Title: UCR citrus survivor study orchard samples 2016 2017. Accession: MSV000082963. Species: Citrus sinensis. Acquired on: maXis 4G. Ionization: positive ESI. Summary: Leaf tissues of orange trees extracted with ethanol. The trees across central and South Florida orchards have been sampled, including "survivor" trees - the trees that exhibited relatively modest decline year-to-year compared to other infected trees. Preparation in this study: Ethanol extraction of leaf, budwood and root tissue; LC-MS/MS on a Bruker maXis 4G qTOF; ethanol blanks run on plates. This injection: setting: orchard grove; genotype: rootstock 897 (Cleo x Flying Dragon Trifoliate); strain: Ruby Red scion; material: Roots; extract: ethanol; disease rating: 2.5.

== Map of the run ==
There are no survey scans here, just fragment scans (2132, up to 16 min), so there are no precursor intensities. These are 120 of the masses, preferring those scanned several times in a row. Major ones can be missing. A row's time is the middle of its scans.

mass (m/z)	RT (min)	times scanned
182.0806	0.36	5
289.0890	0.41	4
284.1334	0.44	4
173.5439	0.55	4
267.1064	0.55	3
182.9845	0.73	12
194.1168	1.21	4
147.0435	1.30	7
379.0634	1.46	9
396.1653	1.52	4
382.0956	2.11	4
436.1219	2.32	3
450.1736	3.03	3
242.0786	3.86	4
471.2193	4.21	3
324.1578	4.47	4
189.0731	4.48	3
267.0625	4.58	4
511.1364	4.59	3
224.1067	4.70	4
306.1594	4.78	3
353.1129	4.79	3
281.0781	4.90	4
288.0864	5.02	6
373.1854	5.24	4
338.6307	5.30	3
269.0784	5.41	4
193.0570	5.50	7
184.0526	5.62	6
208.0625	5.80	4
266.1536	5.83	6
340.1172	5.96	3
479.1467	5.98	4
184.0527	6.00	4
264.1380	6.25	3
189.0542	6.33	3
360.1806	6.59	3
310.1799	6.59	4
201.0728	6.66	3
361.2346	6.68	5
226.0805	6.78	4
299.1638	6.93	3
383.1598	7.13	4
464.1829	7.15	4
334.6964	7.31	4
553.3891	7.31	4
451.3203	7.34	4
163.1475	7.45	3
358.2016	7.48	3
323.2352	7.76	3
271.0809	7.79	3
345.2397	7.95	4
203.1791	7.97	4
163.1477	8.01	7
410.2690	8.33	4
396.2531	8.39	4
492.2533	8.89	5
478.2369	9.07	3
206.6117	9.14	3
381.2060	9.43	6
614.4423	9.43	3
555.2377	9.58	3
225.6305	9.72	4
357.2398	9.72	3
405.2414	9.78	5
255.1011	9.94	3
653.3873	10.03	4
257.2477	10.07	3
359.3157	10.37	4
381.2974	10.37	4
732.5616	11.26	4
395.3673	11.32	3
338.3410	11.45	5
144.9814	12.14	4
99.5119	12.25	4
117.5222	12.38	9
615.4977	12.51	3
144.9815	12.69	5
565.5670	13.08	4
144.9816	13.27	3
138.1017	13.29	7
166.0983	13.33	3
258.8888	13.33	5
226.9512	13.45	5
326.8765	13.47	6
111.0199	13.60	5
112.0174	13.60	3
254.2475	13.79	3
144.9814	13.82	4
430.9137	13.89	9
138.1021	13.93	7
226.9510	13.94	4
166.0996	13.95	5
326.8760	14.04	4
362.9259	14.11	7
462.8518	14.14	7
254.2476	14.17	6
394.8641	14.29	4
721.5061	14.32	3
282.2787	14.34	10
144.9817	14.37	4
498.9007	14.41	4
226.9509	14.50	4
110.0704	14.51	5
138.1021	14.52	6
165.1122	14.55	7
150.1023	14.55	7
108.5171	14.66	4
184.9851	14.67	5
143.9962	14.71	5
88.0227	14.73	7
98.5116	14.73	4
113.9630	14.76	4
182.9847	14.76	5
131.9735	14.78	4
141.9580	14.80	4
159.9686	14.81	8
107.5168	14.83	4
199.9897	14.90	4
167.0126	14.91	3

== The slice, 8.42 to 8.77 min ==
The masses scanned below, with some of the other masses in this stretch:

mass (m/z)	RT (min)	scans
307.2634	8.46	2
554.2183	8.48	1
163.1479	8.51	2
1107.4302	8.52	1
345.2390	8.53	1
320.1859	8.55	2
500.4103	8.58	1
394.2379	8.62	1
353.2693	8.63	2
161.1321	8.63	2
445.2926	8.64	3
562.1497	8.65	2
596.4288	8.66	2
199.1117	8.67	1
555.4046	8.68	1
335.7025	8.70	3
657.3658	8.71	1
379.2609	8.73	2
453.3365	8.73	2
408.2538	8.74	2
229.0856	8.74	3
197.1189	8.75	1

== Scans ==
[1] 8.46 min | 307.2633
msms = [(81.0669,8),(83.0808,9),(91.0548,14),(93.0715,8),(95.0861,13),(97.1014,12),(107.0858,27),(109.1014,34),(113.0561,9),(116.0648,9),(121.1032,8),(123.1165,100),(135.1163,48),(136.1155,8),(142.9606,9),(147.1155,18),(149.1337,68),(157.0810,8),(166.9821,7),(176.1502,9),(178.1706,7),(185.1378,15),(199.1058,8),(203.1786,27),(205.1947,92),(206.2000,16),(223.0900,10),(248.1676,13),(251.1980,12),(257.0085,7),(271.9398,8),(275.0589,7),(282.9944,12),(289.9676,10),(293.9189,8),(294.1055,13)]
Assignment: Ion formula C20H35O2+; adduct and structure open. Confidence 1.00.
Peak assignments:
91.0548 = C7H7+
95.0861 = C7H11+
97.1014 = C7H13+
107.0858 = C8H11+
109.1014 = C8H13+ loss of C12H22O2
123.1165 = C9H15+ loss of C11H20O2
135.1163 = C10H15+ loss of C10H20O2
147.1155 = C11H15+ loss of C9H20O2
203.1786 = C15H23+ loss of C5H12O2
205.1947 = C15H25+ loss of C5H10O2
251.1980 = C16H27O2+ loss of C4H8

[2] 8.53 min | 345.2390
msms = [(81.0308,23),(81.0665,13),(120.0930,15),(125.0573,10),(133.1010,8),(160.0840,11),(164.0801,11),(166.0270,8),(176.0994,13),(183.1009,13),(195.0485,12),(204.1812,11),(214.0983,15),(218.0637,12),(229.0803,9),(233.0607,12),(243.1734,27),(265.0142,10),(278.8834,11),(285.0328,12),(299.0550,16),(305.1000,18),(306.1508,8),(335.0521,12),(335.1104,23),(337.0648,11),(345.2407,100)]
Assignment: Best ion formula, uncertain: C22H33O3+. A better scan would help confirm this. Some main peaks are unassigned, so the spectrum may be mixed.

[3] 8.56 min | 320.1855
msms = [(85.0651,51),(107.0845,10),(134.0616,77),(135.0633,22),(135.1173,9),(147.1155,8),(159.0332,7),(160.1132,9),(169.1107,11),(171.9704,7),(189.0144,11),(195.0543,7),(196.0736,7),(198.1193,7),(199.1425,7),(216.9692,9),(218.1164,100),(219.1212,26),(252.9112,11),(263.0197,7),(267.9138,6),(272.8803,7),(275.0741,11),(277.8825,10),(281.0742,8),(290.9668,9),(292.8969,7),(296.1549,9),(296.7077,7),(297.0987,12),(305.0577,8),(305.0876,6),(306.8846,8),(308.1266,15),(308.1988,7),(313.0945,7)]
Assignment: Ion C18H26NO4+, likely [M+H]+ of C18H25NO4; structure open.

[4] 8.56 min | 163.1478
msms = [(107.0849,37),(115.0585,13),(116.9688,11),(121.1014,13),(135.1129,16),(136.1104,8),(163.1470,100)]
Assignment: Ion formula C12H19+; adduct and structure open. Confidence 1.00.
Peak assignments:
107.0849 = C8H11+ loss of C4H8
121.1014 = C9H13+ loss of C3H6
163.1470 = precursor

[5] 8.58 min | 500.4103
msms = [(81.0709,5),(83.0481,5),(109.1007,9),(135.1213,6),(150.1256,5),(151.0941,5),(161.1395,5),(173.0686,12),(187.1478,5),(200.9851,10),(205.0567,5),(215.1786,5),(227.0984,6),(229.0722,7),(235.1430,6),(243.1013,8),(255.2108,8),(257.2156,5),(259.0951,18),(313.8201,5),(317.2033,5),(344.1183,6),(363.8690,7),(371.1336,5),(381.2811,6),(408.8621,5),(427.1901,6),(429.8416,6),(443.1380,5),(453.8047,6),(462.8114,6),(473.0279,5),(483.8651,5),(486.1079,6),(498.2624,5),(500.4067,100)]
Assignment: Best ion formula, uncertain: C32H54NO3+.

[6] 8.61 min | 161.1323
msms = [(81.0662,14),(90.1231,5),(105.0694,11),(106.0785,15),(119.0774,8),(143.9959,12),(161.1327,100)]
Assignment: Best ion formula, uncertain: C12H17+.

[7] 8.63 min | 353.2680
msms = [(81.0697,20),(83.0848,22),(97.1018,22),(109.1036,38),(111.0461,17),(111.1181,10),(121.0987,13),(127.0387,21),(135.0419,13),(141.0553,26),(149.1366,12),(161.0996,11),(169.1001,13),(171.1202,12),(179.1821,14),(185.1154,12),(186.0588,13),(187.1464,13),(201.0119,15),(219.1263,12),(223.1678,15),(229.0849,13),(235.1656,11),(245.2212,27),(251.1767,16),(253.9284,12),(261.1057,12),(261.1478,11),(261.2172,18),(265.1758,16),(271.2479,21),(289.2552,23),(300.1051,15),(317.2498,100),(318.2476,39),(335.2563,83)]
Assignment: Best ion formula, uncertain: C21H37O4+.

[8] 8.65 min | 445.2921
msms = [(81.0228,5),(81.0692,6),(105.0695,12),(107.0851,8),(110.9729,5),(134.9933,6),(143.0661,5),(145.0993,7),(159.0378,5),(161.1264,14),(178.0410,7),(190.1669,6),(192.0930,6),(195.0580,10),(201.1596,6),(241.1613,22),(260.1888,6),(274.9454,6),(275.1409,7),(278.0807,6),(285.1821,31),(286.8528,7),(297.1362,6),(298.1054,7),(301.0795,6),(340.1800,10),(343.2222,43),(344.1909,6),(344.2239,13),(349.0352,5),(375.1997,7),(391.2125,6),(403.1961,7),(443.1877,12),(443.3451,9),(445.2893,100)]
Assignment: Best ion formula, uncertain: C27H41O5+. A better scan would help confirm this.

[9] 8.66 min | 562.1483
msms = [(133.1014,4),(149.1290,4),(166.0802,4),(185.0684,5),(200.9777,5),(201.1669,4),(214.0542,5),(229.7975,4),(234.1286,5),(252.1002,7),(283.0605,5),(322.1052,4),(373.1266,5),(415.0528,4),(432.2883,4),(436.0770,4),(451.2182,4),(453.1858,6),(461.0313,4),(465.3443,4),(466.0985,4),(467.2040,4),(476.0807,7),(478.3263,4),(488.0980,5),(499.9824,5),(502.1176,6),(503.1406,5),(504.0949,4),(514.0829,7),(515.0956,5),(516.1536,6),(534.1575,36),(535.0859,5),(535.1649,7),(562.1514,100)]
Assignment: Best ion formula, uncertain: C33H24NO8+. A better scan would help confirm this.

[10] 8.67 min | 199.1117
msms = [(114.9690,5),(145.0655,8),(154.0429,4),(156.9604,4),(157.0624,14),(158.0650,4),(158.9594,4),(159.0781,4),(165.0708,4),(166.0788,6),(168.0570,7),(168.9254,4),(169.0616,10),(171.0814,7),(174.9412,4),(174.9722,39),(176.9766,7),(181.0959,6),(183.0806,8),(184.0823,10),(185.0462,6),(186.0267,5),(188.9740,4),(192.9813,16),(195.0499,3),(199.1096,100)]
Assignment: Best ion formula, uncertain: C14H15O+.

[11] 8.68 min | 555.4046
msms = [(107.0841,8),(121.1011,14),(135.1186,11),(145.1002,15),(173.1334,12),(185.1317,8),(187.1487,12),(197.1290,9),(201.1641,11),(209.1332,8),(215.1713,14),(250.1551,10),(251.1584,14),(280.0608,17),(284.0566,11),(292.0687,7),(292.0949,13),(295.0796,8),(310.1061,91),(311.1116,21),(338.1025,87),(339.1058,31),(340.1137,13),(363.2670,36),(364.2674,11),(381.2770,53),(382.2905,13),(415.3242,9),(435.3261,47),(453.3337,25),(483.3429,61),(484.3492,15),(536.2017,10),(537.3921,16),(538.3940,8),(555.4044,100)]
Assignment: Ion C35H55O5+, likely [M+H-2H2O]+ of C35H58O7; structure open.

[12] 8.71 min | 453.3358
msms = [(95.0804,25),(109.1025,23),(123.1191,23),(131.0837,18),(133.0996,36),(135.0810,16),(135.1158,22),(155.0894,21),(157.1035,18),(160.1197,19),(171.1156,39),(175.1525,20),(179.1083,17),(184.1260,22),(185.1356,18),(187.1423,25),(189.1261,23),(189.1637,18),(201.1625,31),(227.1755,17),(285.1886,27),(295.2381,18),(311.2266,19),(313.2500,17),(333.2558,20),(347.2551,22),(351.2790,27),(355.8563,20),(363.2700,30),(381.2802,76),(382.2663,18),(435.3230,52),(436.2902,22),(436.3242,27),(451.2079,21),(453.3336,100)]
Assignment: Ion formula C30H45O3+; adduct and structure open.

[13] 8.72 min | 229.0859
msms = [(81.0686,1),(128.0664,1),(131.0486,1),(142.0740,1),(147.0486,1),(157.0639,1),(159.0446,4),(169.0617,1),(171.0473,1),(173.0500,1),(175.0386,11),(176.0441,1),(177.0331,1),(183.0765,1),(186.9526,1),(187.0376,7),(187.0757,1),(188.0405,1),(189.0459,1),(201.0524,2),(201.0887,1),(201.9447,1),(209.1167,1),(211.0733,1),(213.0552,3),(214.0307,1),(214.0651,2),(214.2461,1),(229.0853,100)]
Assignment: Ion formula C14H13O3+; adduct and structure open. Confidence 1.00.
Peak assignments:
81.0686 = C6H9+ loss of C8H4O3
131.0486 = C9H7O+ loss of C5H6O2
157.0639 = C11H9O+ loss of C3H4O2
159.0446 = C10H7O2+ loss of C4H6O
175.0386 = C10H7O3+ loss of C4H6
187.0376 = C11H7O3+ loss of C3H6
187.0757 = C12H11O2+ loss of C2H2O
201.0524 = C12H9O3+ loss of C2H4
201.0887 = C13H13O2+ loss of CO
211.0733 = C14H11O2+ loss of H2O
213.0552 = C13H9O3+ loss of CH4
229.0853 = precursor

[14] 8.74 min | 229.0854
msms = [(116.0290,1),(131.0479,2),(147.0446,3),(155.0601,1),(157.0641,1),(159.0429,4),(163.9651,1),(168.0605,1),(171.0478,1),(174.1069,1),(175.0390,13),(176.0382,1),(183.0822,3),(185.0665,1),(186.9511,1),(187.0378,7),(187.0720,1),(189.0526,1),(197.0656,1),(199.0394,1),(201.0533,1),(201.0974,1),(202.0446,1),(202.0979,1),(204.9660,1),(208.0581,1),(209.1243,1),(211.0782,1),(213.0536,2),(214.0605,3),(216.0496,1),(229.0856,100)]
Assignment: Ion formula C14H13O3+; adduct and structure open. Confidence 1.00. Class: Coumarins and derivatives.
Peak assignments:
131.0479 = C9H7O+ loss of C5H6O2
147.0446 = C9H7O2+ loss of C5H6O
157.0641 = C11H9O+ loss of C3H4O2
159.0429 = C10H7O2+ loss of C4H6O
175.0390 = C10H7O3+ loss of C4H6
187.0378 = C11H7O3+ loss of C3H6
189.0526 = C11H9O3+ loss of C3H4
199.0394 = C12H7O3+ loss of C2H6
201.0533 = C12H9O3+ loss of C2H4
213.0536 = C13H9O3+ loss of CH4
229.0856 = precursor

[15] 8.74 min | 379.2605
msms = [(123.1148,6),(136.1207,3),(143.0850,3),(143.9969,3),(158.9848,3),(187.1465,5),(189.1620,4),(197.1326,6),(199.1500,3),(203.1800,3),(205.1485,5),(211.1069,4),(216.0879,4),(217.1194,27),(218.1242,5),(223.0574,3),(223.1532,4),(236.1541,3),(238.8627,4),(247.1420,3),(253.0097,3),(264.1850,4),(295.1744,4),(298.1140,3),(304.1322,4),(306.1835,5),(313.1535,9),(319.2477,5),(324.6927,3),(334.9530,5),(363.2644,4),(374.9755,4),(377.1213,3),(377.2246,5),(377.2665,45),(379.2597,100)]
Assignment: Ion formula C24H36NaO2+; adduct and structure open. This ion alone may not settle the call.

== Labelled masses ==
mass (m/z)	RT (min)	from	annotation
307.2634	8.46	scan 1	C20H35O2+
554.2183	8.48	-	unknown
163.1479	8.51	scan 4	C12H19+
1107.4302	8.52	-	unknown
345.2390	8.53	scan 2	tentatively C22H33O3+ (the spectrum may be mixed)
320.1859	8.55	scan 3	probably C18H25NO4 [M+H]+
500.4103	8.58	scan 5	tentatively C32H54NO3+
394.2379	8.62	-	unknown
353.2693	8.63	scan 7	tentatively C21H37O4+
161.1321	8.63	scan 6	tentatively C12H17+
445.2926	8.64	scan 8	tentatively C27H41O5+
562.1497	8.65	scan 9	tentatively C33H24NO8+
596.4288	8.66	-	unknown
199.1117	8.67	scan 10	tentatively C14H15O+
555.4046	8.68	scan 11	probably C35H58O7 [M+H-2H2O]+
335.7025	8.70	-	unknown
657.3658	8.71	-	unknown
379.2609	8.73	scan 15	probably C24H36NaO2+
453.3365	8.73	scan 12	probably C30H45O3+
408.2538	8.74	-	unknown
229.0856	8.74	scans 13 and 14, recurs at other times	C14H13O3+ (perhaps background, or a peak's tail)
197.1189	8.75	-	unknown